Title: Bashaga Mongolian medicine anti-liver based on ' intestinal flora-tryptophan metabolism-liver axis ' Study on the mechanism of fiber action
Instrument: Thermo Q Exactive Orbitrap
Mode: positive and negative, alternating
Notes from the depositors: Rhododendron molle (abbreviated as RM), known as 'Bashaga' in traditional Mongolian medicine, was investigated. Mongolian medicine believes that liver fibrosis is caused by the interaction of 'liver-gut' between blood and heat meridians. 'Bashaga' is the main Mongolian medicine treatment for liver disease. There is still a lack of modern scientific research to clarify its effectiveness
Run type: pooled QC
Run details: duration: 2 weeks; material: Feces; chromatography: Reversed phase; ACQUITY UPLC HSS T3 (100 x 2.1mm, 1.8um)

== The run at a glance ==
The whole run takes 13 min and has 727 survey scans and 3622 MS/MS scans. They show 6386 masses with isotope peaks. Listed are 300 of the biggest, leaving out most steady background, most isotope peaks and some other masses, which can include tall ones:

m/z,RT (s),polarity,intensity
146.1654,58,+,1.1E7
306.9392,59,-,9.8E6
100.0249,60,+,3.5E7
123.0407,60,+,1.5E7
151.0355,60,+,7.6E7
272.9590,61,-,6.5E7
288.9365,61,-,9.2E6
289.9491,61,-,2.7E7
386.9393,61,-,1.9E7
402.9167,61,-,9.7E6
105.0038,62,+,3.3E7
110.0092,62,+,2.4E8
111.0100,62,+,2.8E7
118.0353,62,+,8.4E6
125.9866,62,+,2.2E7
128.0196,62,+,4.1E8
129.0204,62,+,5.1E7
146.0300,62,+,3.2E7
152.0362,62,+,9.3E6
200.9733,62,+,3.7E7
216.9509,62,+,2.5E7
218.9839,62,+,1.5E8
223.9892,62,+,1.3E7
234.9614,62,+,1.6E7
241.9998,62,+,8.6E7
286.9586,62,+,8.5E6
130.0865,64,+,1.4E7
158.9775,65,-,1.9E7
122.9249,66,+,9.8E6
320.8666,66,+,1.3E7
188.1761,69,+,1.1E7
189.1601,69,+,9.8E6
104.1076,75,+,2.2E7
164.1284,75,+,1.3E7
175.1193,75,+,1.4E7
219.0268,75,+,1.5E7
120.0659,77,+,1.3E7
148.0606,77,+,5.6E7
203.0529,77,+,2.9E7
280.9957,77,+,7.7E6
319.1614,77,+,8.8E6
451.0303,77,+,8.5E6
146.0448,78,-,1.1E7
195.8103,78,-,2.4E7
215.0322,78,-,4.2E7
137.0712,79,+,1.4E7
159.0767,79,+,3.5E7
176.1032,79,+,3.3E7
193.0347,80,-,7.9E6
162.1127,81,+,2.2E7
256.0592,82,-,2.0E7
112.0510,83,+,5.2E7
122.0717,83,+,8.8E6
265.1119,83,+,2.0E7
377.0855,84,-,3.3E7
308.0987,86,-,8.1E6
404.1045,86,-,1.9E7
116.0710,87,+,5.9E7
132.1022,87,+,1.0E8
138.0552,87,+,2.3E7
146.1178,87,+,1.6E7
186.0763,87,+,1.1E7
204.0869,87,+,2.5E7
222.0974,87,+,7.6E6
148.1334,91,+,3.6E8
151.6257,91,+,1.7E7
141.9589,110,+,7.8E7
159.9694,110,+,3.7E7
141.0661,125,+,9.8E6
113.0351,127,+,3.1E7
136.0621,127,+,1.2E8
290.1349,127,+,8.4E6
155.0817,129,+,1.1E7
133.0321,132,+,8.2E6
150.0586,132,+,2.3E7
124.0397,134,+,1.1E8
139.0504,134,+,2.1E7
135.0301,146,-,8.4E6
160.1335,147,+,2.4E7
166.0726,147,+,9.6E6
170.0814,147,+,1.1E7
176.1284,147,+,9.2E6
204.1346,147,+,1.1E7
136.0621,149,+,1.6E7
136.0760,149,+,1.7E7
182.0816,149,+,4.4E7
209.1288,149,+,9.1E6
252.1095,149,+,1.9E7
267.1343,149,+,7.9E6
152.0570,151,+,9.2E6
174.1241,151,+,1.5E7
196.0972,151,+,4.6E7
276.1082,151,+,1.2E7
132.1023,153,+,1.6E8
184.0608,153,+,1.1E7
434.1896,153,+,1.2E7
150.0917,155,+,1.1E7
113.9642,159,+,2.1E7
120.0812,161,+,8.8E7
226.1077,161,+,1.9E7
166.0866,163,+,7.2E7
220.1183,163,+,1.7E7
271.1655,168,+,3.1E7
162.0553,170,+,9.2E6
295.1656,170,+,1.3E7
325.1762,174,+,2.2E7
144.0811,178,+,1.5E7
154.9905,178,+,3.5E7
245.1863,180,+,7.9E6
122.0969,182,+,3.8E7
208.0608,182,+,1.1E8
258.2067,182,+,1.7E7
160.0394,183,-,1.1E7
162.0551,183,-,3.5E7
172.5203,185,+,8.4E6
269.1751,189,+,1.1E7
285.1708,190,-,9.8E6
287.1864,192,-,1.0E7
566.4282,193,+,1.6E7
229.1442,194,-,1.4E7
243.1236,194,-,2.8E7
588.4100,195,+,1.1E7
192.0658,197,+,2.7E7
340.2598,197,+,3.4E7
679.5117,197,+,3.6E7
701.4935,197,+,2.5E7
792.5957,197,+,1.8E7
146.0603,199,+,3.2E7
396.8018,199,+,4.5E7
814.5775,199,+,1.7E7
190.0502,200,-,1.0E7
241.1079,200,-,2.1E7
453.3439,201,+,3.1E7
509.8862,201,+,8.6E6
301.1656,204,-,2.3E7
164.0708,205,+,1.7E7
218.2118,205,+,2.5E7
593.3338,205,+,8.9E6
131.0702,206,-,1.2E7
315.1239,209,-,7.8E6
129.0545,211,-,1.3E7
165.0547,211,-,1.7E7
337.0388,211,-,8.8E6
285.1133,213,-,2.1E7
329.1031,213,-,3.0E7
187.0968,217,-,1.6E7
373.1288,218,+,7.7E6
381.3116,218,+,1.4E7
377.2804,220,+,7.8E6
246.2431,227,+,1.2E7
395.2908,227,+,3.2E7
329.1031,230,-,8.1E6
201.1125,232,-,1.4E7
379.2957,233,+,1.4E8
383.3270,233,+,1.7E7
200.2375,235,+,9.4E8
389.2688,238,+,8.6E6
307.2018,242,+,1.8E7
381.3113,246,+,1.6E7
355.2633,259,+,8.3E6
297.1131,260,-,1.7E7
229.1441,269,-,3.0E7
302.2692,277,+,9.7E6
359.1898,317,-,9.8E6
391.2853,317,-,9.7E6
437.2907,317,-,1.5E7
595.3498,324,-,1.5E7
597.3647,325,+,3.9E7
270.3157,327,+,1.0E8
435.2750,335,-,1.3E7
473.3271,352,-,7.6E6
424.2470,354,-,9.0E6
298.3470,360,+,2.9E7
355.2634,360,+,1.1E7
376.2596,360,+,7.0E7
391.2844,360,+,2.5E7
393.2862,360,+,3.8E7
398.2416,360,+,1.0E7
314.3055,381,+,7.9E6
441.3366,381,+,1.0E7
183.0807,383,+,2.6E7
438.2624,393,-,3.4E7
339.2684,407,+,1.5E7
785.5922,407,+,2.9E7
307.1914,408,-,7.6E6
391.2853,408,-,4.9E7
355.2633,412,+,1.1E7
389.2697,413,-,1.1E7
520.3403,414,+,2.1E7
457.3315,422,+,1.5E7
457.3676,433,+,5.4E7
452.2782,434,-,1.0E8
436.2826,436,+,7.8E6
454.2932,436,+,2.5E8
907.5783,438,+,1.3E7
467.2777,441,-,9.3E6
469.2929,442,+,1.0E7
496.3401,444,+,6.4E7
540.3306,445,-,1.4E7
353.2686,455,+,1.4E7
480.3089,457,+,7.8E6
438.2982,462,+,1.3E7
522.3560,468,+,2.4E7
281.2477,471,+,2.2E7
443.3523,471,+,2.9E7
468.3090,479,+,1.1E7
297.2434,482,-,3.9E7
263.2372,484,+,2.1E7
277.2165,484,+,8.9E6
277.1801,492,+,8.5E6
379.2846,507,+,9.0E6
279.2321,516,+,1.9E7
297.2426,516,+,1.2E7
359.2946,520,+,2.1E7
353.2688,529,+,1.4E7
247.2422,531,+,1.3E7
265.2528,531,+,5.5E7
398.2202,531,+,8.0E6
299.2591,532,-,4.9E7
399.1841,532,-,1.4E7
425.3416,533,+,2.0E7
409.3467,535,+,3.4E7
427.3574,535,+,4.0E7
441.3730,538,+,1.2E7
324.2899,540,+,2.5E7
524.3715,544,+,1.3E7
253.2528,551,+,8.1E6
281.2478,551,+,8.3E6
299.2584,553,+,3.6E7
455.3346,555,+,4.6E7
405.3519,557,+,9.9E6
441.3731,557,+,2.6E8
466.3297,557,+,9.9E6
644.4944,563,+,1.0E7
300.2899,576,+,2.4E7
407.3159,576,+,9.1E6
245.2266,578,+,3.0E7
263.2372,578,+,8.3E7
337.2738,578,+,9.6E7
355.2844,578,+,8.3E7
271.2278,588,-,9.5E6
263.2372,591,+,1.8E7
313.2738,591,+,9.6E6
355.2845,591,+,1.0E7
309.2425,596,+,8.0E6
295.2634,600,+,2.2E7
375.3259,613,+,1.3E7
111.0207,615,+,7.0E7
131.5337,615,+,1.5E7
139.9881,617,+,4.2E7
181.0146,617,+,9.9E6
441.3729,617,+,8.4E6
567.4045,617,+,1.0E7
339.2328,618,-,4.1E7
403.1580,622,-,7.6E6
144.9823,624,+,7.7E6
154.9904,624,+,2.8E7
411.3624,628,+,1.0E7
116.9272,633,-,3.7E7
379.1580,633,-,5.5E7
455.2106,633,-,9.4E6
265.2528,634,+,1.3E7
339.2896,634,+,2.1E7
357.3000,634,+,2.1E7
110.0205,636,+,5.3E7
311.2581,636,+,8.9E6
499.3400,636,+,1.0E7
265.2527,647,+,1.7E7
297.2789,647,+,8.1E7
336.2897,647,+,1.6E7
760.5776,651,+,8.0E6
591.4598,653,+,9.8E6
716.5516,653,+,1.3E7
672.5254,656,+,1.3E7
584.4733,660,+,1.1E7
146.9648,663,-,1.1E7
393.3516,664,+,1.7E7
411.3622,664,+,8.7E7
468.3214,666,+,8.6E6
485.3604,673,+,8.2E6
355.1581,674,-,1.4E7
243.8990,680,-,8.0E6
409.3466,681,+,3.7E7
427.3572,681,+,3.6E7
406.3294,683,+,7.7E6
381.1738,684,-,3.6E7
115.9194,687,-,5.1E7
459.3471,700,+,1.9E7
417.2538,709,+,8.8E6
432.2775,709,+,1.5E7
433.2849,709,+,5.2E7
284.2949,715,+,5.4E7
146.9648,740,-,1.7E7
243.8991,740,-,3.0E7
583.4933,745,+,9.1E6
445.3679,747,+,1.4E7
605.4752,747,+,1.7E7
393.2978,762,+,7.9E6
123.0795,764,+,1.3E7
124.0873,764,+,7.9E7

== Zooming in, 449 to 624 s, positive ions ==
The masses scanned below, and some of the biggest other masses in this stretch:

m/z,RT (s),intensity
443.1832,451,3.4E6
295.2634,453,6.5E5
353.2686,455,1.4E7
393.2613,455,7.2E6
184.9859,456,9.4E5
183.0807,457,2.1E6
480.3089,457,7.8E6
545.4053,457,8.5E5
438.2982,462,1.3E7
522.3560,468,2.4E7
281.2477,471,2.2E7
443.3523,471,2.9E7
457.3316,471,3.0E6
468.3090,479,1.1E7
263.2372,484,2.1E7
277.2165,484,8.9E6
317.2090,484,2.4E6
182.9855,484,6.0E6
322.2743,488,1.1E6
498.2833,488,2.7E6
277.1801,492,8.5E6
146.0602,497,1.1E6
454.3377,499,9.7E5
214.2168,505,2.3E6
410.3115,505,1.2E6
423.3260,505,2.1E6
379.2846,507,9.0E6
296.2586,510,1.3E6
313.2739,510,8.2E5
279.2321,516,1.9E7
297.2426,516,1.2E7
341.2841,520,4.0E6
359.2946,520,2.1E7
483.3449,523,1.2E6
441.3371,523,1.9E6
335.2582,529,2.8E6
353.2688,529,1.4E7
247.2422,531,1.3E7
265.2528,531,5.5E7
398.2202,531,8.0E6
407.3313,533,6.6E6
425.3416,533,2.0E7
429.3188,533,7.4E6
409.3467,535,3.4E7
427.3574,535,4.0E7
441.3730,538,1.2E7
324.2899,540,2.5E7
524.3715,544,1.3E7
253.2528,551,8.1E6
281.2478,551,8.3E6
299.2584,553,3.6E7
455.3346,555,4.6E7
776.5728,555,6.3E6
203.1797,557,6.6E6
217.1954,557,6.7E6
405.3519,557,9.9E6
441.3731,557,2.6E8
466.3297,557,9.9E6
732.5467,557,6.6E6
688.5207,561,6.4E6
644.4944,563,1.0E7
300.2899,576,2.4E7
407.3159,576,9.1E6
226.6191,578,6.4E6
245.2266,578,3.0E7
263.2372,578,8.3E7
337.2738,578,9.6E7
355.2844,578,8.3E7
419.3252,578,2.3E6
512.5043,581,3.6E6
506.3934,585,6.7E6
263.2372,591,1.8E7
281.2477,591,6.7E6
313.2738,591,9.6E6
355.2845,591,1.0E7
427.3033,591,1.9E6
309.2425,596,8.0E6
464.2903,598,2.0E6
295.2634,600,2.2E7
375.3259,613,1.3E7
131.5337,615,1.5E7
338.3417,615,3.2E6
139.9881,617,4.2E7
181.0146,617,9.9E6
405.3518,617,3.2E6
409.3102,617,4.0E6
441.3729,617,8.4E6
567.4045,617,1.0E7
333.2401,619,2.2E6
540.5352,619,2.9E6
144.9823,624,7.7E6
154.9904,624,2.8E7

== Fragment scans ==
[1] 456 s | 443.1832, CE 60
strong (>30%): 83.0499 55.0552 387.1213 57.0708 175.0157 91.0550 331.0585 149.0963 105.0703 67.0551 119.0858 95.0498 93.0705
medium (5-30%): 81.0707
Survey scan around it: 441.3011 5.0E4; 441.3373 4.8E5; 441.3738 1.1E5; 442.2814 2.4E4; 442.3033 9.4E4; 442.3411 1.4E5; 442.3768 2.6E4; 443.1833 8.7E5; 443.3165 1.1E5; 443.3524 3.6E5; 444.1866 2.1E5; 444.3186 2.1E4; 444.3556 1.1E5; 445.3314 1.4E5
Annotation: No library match. Formula: undetermined. Neutral losses: C4H8 to 387.1213. By mass alone: 119.0858 C9H11+, 105.0703 C8H9+, 95.0498 C6H7O+, 93.0705 C7H9+, 91.0550 C7H7+, 83.0499 C5H7O+, 81.0707 C6H9+, 67.0551 C5H7+.

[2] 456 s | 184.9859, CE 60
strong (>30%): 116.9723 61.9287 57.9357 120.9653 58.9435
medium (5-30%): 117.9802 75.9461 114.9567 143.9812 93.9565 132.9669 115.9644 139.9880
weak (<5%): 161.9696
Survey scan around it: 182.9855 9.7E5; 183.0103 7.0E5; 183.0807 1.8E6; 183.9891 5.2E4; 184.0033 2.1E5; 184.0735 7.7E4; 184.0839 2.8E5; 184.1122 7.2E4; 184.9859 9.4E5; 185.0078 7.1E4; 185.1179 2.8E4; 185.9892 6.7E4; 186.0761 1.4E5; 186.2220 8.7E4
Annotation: Likely inorganic or metal-containing ion. Estimated probability 0.80.

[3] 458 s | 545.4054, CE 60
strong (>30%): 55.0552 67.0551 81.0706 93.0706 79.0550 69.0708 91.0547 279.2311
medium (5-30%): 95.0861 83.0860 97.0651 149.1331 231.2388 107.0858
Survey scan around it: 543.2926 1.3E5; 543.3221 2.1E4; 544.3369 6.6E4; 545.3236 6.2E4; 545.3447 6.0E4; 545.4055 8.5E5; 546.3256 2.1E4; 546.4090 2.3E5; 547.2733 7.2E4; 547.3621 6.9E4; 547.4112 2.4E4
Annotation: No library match. Formula: undetermined. By mass alone: 149.1331 C11H17+, 107.0858 C8H11+, 97.0651 C6H9O+, 95.0861 C7H11+, 93.0706 C7H9+, 91.0547 C7H7+, 83.0860 C6H11+, 81.0706 C6H9+, 79.0550 C6H7+, 67.0551 C5H7+.

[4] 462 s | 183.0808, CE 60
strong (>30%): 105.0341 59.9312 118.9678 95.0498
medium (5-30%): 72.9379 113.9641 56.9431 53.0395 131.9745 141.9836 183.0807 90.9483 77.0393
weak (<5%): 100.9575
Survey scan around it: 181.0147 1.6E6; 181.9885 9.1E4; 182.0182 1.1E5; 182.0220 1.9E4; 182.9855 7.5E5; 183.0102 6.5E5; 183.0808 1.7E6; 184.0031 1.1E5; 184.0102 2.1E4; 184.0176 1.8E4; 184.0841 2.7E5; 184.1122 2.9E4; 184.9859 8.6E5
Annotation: [M+H]+ of C13H10O, probably Benzophenone, O=C(c1ccccc1)c1ccccc1. Some main peaks are unassigned, so the spectrum may be mixed.

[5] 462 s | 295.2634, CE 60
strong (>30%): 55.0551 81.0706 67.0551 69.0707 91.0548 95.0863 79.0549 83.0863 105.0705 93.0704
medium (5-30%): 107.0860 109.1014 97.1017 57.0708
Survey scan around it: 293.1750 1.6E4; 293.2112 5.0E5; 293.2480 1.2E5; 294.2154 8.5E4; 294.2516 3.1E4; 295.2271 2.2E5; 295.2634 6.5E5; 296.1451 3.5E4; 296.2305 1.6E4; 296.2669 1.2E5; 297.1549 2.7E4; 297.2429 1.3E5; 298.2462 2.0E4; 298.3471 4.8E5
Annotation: Tentatively the lipid FA 18:1;O methyl ester (C19H36O3, [M+H-H2O]+). Estimated probability 0.63.
Fragment ions:
55.0551 = C4H7+
57.0708 = C4H9+
67.0551 = C5H7+
69.0707 = C5H9+
79.0549 = C6H7+
81.0706 = C6H9+
83.0863 = C6H11+
91.0548 = C7H7+
93.0704 = C7H9+
95.0863 = C7H11+
97.1017 = C7H13+
105.0705 = C8H9+
107.0860 = C8H11+
109.1014 = C8H13+

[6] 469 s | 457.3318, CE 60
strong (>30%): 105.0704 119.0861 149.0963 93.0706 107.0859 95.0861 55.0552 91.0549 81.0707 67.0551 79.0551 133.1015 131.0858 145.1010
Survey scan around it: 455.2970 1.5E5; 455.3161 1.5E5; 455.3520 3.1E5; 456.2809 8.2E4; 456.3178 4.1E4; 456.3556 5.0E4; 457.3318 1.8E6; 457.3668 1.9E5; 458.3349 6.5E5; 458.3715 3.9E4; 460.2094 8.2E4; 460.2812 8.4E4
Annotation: C29H45O4+; most likely C29H44O4 as [M+H]+. No structure assigned. Estimated probability 0.88.
Fragment ions:
55.0552 = C4H7+
67.0551 = C5H7+
79.0551 = C6H7+
81.0707 = C6H9+
91.0549 = C7H7+
93.0706 = C7H9+
95.0861 = C7H11+
105.0704 = C8H9+
107.0859 = C8H11+
119.0861 = C9H11+
131.0858 = C10H11+
133.1015 = C10H13+
149.0963 = C10H13O+
Ranked candidates for C29H44O4 [M+H]+:
30-Norhederagenin, C=C1CCC2(C(=O)O)CCC3(C)C(=CCC4C5(C)CCC(O)C(C)(CO)C5CCC43C)C2C1, p=0.09
CC1=C2C3=CCC4C5(C)CC(O)C(O)C(C)C5CCC4(C)C3(C)CCC2(C(=O)O)CCC1C, p=0.04
other, p=0.87

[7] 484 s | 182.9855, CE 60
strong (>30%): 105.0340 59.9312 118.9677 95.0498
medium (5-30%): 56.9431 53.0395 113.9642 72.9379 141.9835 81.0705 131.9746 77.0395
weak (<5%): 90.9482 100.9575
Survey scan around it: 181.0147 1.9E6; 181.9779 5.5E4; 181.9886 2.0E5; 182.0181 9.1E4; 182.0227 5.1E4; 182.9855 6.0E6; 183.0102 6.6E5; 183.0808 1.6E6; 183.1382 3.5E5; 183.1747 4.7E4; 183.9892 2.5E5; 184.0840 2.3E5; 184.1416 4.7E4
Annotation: Likely inorganic or metal-containing ion. This scan alone may not settle the call. Estimated probability 0.78.

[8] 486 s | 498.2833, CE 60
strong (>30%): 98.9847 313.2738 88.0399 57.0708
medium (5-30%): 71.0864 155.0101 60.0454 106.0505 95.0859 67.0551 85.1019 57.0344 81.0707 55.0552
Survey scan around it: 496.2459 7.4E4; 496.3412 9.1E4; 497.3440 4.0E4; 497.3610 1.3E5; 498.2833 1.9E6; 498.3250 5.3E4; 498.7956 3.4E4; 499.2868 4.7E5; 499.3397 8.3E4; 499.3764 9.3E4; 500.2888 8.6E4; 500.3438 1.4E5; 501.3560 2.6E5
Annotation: Tentatively the lipid LPS 16:0 (C22H44NO9P, [M+H]+). Estimated probability 0.60.
Fragment ions:
55.0552 = C4H7+
57.0344 = C3H5O+
57.0708 = C4H9+
60.0454 = C2H6NO+
67.0551 = C5H7+
71.0864 = C5H11+
81.0707 = C6H9+
85.1019 = C6H13+
88.0399 = C3H6NO2+
95.0859 = C7H11+
98.9847 = H4O4P+
106.0505 = C3H8NO3+

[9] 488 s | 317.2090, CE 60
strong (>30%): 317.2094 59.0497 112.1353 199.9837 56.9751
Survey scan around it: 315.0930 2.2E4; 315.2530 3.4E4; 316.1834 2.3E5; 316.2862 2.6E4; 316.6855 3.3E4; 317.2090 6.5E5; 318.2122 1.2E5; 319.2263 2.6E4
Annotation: Ion formula C18H30NaO3+; adduct and structure open. Another ion of the same compound would help confirm this. Some main peaks are unassigned, so the spectrum may be mixed.

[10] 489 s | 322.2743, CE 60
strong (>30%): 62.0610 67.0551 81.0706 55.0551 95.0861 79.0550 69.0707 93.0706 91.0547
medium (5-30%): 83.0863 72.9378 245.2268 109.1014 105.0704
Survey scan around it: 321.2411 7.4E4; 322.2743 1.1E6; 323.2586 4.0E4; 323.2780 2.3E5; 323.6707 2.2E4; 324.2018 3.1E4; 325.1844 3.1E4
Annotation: Tentatively the lipid NAE 18:3 (C20H35NO2, [M+H]+). Estimated probability 0.54.
Fragment ions:
55.0551 = C4H7+
62.0610 = C2H8NO+
67.0551 = C5H7+
69.0707 = C5H9+
79.0550 = C6H7+
81.0706 = C6H9+
83.0863 = C6H11+
91.0547 = C7H7+
93.0706 = C7H9+
95.0861 = C7H11+
105.0704 = C8H9+
109.1014 = C8H13+
245.2268 = C18H29+ (C2H7NO2 lost)

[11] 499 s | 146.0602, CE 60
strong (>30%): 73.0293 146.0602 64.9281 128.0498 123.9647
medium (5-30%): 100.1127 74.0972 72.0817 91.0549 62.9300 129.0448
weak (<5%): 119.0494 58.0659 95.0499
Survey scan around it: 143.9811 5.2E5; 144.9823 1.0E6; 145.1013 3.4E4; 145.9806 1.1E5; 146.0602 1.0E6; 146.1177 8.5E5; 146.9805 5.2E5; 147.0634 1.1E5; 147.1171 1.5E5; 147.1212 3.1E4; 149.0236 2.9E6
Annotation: Ion formula C9H8NO+; adduct and structure open. Some main peaks are unassigned, so the spectrum may be mixed.

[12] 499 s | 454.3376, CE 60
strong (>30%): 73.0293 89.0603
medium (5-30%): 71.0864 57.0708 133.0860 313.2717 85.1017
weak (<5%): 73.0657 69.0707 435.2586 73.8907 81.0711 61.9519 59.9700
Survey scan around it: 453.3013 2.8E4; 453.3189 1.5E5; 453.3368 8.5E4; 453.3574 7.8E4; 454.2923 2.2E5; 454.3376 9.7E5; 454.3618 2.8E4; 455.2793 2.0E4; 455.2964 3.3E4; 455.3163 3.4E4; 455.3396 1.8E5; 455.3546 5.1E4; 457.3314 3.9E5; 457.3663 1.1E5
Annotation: Tentative composition C22H48NO8+. Estimated probability 0.53.
Fragment ions:
57.0708 = C4H9+
69.0707 = C5H9+
71.0864 = C5H11+
73.0293 = C3H5O2+
73.0657 = C4H9O+
85.1017 = C6H13+
89.0603 = C4H9O2+
133.0860 = C6H13O3+

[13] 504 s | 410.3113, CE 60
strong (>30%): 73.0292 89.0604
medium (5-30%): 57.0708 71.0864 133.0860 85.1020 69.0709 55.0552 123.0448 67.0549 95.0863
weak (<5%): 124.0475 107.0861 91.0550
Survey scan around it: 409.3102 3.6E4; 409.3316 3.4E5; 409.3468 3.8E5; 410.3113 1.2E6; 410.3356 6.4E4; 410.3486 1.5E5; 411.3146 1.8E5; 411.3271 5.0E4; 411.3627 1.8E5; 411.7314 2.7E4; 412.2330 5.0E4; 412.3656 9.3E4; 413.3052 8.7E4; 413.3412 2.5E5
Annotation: Tentative composition C20H44NO7+. Estimated probability 0.64.
Fragment ions:
55.0552 = C4H7+
57.0708 = C4H9+
67.0549 = C5H7+
69.0709 = C5H9+
71.0864 = C5H11+
73.0292 = C3H5O2+
85.1020 = C6H13+
89.0604 = C4H9O2+
91.0550 = C7H7+
95.0863 = C7H11+
107.0861 = C8H11+
123.0448 = C7H7O2+
133.0860 = C6H13O3+

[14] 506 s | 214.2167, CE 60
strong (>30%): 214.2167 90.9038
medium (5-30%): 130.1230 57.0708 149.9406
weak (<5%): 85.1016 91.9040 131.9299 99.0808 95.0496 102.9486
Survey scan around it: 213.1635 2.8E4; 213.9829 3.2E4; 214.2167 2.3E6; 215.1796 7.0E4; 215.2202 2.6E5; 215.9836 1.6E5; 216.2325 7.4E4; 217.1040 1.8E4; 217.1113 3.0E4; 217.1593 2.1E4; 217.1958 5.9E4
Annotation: C13H28NO+; most likely C13H27NO as [M+H]+. No structure assigned.

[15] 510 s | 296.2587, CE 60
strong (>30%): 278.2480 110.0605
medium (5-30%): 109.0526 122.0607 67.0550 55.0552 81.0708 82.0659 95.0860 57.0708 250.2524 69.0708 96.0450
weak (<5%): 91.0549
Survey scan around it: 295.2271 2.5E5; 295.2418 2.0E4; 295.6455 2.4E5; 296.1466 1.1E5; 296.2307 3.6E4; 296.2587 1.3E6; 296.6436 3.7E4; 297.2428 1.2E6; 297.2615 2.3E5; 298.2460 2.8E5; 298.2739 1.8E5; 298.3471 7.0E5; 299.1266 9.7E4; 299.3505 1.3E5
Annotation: Ion formula C18H34NO2+; adduct and structure open.

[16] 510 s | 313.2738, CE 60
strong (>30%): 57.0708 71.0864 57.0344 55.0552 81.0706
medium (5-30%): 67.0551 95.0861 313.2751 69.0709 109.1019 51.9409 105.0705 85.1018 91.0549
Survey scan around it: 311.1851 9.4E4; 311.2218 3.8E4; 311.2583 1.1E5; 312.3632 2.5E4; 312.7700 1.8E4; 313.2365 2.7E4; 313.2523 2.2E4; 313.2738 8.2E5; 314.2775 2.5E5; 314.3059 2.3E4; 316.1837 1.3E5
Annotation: Probably MG 16:0, C19H38O4, as [M+H-H2O]+. Estimated probability 0.89.
Fragment ions:
55.0552 = C4H7+
57.0344 = C3H5O+
57.0708 = C4H9+
67.0551 = C5H7+
69.0709 = C5H9+
71.0864 = C5H11+
81.0706 = C6H9+
85.1018 = C6H13+
91.0549 = C7H7+
95.0861 = C7H11+
105.0705 = C8H9+
109.1019 = C8H13+
313.2751 = C19H37O3+ precursor

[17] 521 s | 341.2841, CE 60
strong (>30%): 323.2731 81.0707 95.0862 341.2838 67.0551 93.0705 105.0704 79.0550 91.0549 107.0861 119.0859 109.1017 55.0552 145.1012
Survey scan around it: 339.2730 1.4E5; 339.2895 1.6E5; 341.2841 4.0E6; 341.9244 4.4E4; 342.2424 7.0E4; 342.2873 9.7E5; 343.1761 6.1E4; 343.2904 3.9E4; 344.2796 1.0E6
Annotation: Ion formula C24H37O+; adduct and structure open. Estimated probability 1.00.
Fragment ions:
55.0552 = C4H7+
67.0551 = C5H7+
79.0550 = C6H7+
81.0707 = C6H9+
91.0549 = C7H7+
93.0705 = C7H9+
95.0862 = C7H11+
105.0704 = C8H9+
107.0861 = C8H11+
109.1017 = C8H13+
119.0859 = C9H11+
145.1012 = C11H13+
341.2838 = C24H37O+ precursor

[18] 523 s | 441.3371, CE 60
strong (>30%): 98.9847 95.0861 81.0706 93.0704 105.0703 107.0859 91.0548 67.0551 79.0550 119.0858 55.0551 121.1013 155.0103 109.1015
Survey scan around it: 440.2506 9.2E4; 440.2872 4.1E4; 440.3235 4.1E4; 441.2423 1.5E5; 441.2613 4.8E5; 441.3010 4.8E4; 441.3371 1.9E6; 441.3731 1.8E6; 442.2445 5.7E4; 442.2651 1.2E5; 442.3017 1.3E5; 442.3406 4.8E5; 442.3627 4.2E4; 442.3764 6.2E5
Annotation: Ion formula C29H45O3+; adduct and structure open. This scan alone may not settle the call. Estimated probability 0.98. The spectrum may be mixed.
Fragment ions:
55.0551 = C4H7+
67.0551 = C5H7+
79.0550 = C6H7+
81.0706 = C6H9+
91.0548 = C7H7+
93.0704 = C7H9+
95.0861 = C7H11+
105.0703 = C8H9+
107.0859 = C8H11+
109.1015 = C8H13+
119.0858 = C9H11+
121.1013 = C9H13+

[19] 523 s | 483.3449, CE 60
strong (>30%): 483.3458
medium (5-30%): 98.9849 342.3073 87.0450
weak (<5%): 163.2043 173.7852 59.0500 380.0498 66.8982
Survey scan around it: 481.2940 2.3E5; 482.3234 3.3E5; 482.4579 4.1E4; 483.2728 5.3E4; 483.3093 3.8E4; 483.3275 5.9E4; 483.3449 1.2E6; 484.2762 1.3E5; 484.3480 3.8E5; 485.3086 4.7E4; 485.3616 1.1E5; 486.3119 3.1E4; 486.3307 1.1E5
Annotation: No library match. Formula candidates: C24H52O7P+ 0.45. By mass alone: 87.0450 C4H7O2+.

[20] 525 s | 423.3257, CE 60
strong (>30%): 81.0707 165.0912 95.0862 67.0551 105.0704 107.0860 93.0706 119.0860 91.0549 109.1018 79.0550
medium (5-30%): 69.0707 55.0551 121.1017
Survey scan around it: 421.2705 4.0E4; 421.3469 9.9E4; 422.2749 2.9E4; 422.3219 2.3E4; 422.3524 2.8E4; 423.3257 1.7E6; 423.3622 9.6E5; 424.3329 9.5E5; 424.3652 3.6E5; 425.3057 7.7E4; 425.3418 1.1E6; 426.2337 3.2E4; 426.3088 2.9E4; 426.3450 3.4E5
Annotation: Ion formula C29H43O2+; adduct and structure open. Estimated probability 0.98. Class: Prenol lipids.
Fragment ions:
55.0551 = C4H7+
67.0551 = C5H7+
69.0707 = C5H9+
79.0550 = C6H7+
81.0707 = C6H9+
91.0549 = C7H7+
93.0706 = C7H9+
95.0862 = C7H11+
105.0704 = C8H9+
107.0860 = C8H11+
109.1018 = C8H13+
119.0860 = C9H11+
121.1017 = C9H13+
165.0912 = C10H13O2+

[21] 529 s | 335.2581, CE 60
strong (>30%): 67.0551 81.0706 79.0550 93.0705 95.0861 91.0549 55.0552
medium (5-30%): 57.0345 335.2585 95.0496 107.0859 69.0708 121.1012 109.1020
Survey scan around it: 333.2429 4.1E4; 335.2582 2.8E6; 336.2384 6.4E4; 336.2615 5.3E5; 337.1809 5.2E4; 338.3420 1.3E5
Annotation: Tentatively the lipid MG 18:3 (C21H36O4, [M+H-H2O]+). Estimated probability 0.69.
Fragment ions:
55.0552 = C4H7+
57.0345 = C3H5O+
67.0551 = C5H7+
69.0708 = C5H9+
79.0550 = C6H7+
81.0706 = C6H9+
91.0549 = C7H7+
93.0705 = C7H9+
95.0496 = C6H7O+
95.0861 = C7H11+
107.0859 = C8H11+
109.1020 = C8H13+
121.1012 = C9H13+
335.2585 = C21H35O3+ precursor

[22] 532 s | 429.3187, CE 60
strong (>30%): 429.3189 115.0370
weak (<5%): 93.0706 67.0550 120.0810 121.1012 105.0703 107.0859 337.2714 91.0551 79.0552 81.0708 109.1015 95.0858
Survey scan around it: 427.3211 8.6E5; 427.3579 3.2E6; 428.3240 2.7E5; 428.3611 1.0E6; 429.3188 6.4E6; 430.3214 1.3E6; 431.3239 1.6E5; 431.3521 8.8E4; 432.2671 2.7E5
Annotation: C22H46NaO6+; most likely C22H46O6 as [M+Na]+. No structure assigned. Estimated probability 0.74.
Fragment ions:
67.0550 = C5H7+
79.0552 = C6H7+
81.0708 = C6H9+
91.0551 = C7H7+
93.0706 = C7H9+
95.0858 = C7H11+
105.0703 = C8H9+
107.0859 = C8H11+
109.1015 = C8H13+
115.0370 = C3H8NaO3+
121.1012 = C9H13+
429.3189 = C22H46NaO6+ precursor

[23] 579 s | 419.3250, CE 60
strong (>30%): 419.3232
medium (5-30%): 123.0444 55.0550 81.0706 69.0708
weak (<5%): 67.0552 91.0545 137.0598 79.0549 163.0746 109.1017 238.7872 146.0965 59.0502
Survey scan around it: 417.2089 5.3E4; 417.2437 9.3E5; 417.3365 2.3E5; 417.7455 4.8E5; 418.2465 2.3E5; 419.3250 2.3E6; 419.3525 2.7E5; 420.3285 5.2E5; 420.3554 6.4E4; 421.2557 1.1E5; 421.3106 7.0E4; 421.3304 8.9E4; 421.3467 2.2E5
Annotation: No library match. Formula: undetermined. By mass alone: 123.0444 C7H7O2+, 109.1017 C8H13+, 91.0545 C7H7+, 81.0706 C6H9+, 79.0549 C6H7+, 55.0550 C4H7+.

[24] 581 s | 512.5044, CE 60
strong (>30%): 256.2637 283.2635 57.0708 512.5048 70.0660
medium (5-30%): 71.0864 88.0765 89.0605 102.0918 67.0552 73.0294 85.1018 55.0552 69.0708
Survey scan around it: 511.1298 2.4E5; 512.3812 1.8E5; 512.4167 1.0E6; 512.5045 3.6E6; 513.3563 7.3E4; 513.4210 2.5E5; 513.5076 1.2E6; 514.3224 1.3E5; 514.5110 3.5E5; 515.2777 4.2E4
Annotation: Ion formula C32H66NO3+; adduct and structure open. Estimated probability 0.99. Class: Fatty Acyls.
Fragment ions:
55.0552 = C4H7+
57.0708 = C4H9+
67.0552 = C5H7+
69.0708 = C5H9+
71.0864 = C5H11+
73.0294 = C3H5O2+
85.1018 = C6H13+
512.5048 = C32H66NO3+ precursor

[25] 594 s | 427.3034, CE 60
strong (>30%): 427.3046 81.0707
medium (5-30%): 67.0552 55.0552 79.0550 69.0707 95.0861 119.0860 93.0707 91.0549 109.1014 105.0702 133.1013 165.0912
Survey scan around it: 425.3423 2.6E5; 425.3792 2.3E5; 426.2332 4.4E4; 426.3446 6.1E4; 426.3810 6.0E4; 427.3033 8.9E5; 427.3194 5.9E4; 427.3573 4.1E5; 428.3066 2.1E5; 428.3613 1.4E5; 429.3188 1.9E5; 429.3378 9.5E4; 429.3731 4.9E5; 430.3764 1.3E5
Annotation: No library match. Formula: undetermined. By mass alone: 119.0860 C9H11+, 109.1014 C8H13+, 105.0702 C8H9+, 95.0861 C7H11+, 93.0707 C7H9+, 91.0549 C7H7+, 81.0707 C6H9+, 79.0550 C6H7+, 69.0707 C5H9+.

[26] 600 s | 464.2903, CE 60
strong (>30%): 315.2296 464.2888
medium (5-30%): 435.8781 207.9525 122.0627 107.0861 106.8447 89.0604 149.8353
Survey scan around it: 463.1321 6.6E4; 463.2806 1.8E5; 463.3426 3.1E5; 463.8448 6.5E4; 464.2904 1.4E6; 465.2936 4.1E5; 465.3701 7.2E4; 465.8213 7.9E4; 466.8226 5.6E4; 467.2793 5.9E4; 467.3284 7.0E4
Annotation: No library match. Formula: undetermined. By mass alone: 107.0861 C8H11+, 89.0604 C4H9O2+.

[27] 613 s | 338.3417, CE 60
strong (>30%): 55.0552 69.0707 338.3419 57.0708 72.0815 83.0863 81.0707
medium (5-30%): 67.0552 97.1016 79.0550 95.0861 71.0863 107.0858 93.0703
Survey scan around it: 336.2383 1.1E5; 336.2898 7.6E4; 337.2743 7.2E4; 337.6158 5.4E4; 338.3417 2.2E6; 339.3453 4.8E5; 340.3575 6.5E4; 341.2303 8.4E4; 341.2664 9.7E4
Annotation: C22H44NO+; most likely C22H43NO as [M+H]+. No structure assigned. Estimated probability 0.80.
Fragment ions:
55.0552 = C4H7+
57.0708 = C4H9+
67.0552 = C5H7+
69.0707 = C5H9+
71.0863 = C5H11+
72.0815 = C4H10N+
79.0550 = C6H7+
81.0707 = C6H9+
83.0863 = C6H11+
93.0703 = C7H9+
95.0861 = C7H11+
97.1016 = C7H13+
107.0858 = C8H11+
338.3419 = C22H44NO+ precursor

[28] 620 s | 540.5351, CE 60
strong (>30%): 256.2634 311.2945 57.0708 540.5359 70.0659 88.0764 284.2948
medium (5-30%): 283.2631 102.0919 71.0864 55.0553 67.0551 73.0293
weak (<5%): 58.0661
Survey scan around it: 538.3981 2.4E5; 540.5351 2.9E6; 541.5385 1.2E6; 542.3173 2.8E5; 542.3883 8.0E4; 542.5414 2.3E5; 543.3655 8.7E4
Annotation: Ion formula C34H70NO3+; adduct and structure open.

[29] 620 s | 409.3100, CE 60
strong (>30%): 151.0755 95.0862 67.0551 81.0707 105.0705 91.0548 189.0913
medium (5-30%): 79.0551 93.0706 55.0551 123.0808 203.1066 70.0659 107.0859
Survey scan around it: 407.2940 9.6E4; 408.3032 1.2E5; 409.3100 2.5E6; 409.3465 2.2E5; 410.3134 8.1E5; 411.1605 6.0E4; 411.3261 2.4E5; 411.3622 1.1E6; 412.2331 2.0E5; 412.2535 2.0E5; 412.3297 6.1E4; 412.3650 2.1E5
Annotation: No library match. Formula: undetermined. By mass alone: 123.0808 C8H11O+, 107.0859 C8H11+, 105.0705 C8H9+, 95.0862 C7H11+, 93.0706 C7H9+, 91.0548 C7H7+, 81.0707 C6H9+, 79.0551 C6H7+, 70.0659 C4H8N+.

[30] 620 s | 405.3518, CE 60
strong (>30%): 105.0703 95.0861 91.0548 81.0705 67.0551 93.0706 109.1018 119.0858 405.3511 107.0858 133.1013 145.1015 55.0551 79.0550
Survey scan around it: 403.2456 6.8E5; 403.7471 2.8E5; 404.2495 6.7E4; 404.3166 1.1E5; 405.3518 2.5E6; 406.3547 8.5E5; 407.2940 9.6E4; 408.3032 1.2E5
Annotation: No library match. Formula candidates: C30H45+ 0.82. Assuming C30H45+: peaks explained: 145.1015 C11H13+, 133.1013 C10H13+, 119.0858 C9H11+, 109.1018 C8H13+, 107.0858 C8H11+, 105.0703 C8H9+, 95.0861 C7H11+, 93.0706 C7H9+, 91.0548 C7H7+, 81.0705 C6H9+, 79.0550 C6H7+, 67.0551 C5H7+, 55.0551 C4H7+.

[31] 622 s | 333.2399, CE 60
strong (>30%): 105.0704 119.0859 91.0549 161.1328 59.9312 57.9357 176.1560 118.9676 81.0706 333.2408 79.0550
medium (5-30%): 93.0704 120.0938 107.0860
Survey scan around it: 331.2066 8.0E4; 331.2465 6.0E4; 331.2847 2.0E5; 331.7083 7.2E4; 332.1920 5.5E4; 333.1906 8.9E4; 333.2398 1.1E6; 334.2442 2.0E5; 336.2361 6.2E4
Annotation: Tentatively the lipid FA 18:2;O methyl ester (C19H34O3, [M+Na]+). Another ion of the same compound would help confirm this. Estimated probability 0.60.
Fragment ions:
79.0550 = C6H7+
81.0706 = C6H9+
91.0549 = C7H7+
93.0704 = C7H9+
105.0704 = C8H9+
107.0860 = C8H11+
119.0859 = C9H11+
120.0938 = C9H12+•
161.1328 = C12H17+
176.1560 = C13H20+•
333.2408 = C19H34NaO3+ precursor

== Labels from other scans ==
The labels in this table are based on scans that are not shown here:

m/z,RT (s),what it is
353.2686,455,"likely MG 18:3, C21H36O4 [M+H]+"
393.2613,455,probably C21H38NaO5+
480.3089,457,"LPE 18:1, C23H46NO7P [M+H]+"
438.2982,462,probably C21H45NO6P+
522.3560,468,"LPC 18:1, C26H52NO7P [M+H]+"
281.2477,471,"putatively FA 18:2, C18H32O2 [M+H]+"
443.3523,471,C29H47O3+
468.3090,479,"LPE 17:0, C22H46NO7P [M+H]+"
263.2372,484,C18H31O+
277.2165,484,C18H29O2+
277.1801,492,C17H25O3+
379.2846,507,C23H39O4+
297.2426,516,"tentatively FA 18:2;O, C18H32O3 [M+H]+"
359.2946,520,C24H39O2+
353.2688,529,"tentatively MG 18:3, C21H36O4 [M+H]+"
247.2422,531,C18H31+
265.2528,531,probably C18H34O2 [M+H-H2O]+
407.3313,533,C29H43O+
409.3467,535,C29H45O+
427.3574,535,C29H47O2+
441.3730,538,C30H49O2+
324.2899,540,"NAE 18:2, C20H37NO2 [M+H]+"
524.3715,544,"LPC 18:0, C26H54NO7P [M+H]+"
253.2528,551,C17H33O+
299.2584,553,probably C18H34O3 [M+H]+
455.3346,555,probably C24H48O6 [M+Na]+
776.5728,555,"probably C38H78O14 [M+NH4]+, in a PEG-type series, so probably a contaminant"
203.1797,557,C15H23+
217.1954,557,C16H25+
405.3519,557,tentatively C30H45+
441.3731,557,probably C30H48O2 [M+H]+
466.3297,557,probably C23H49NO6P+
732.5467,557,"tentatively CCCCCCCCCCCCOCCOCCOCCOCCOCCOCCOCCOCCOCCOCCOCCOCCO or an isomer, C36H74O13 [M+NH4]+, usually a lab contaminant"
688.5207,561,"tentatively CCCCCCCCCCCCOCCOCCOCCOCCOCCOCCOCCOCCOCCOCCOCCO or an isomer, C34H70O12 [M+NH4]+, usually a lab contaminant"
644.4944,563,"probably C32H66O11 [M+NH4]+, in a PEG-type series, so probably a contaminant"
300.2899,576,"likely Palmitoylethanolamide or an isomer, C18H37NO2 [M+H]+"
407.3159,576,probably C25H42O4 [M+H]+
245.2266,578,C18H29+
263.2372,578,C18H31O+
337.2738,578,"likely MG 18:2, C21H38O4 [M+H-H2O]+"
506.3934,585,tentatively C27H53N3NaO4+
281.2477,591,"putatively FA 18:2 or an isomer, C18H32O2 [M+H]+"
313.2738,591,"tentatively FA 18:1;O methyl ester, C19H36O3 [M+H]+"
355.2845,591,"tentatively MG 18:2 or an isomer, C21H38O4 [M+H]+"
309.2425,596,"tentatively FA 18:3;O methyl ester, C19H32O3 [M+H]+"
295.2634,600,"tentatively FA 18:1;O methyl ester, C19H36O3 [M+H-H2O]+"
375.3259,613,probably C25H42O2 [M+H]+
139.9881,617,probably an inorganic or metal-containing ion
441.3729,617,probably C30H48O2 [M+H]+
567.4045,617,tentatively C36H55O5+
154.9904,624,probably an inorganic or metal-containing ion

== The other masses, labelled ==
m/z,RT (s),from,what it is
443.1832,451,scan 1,unknown
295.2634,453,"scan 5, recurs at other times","tentatively FA 18:1;O methyl ester, C19H36O3 [M+H-H2O]+ (perhaps background, or a peak's tail)"
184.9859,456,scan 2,probably an inorganic or metal-containing ion
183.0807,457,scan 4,"likely Benzophenone, C13H10O [M+H]+ (the spectrum may be mixed), usually a lab contaminant"
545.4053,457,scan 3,unknown
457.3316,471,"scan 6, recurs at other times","probably C29H44O4 [M+H]+ (perhaps background, or a peak's tail)"
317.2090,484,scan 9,probably C18H30NaO3+ (the spectrum may be mixed)
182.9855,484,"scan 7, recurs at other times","probably an inorganic or metal-containing ion (perhaps background, or a peak's tail)"
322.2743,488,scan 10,"tentatively NAE 18:3, C20H35NO2 [M+H]+"
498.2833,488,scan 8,"tentatively LPS 16:0, C22H44NO9P [M+H]+"
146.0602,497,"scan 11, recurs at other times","probably C9H8NO+ (the spectrum may be mixed) (perhaps background, or a peak's tail)"
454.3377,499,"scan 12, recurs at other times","tentatively C22H48NO8+ (perhaps background, or a peak's tail)"
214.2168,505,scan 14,probably C13H27NO [M+H]+
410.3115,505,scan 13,tentatively C20H44NO7+
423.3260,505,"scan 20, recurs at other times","C29H43O2+ (perhaps background, or a peak's tail)"
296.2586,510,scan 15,probably C18H34NO2+
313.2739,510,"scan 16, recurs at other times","likely MG 16:0, C19H38O4 [M+H-H2O]+ (perhaps background, or a peak's tail)"
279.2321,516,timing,probably [M+H-H2O]+ of the molecule that gives 297.2426 (tentatively FA 18:2;O)
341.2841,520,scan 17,C24H37O+
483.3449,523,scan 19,unknown
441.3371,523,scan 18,probably C29H45O3+ (the spectrum may be mixed)
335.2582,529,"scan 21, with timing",probably [M+H-H2O]+ of the molecule that gives 353.2688 (tentatively MG 18:3)
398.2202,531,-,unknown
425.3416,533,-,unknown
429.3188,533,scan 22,probably C22H46O6 [M+Na]+
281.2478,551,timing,probably [M+H-H2O]+ of the molecule that gives 299.2584 (C18H34O3)
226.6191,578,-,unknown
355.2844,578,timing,probably [M+H]+ of the molecule that gives 337.2738 (likely MG 18:2)
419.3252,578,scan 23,unknown
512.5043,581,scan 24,C32H66NO3+
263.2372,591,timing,probably [M+H-H2O]+ of the molecule that gives 281.2477 (putatively FA 18:2 or an isomer)
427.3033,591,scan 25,unknown
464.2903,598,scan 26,unknown
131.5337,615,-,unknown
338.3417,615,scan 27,probably C22H43NO [M+H]+
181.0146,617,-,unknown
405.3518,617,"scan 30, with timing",probably [M+H-2H2O]+ of the molecule that gives 441.3729 (C30H48O2)
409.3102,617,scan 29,unknown
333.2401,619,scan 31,"tentatively FA 18:2;O methyl ester, C19H34O3 [M+Na]+"
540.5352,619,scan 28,probably C34H70NO3+
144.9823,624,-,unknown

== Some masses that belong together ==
- At 516 s, 2 masses probably come from one molecule, tentatively FA 18:2;O (C18H32O3): 297.2426 [M+H]+ and 279.2321 [M+H-H2O]+.
- At 529 s, 2 masses probably come from one molecule, tentatively MG 18:3 (C21H36O4): 353.2688 [M+H]+ and 335.2582 [M+H-H2O]+.
- At 553 s, 2 masses probably come from one molecule, C18H34O3: 299.2584 [M+H]+ and 281.2478 [M+H-H2O]+.
- At 578 s, 2 masses probably come from one molecule, likely MG 18:2 (C21H38O4): 337.2738 [M+H-H2O]+ and 355.2844 [M+H]+.
- At 591 s, 2 masses probably come from one molecule, putatively FA 18:2 or an isomer (C18H32O2): 281.2477 [M+H]+ and 263.2372 [M+H-H2O]+.
- At 617 s, 2 masses probably come from one molecule, C30H48O2: 441.3729 [M+H]+ and 405.3518 [M+H-2H2O]+.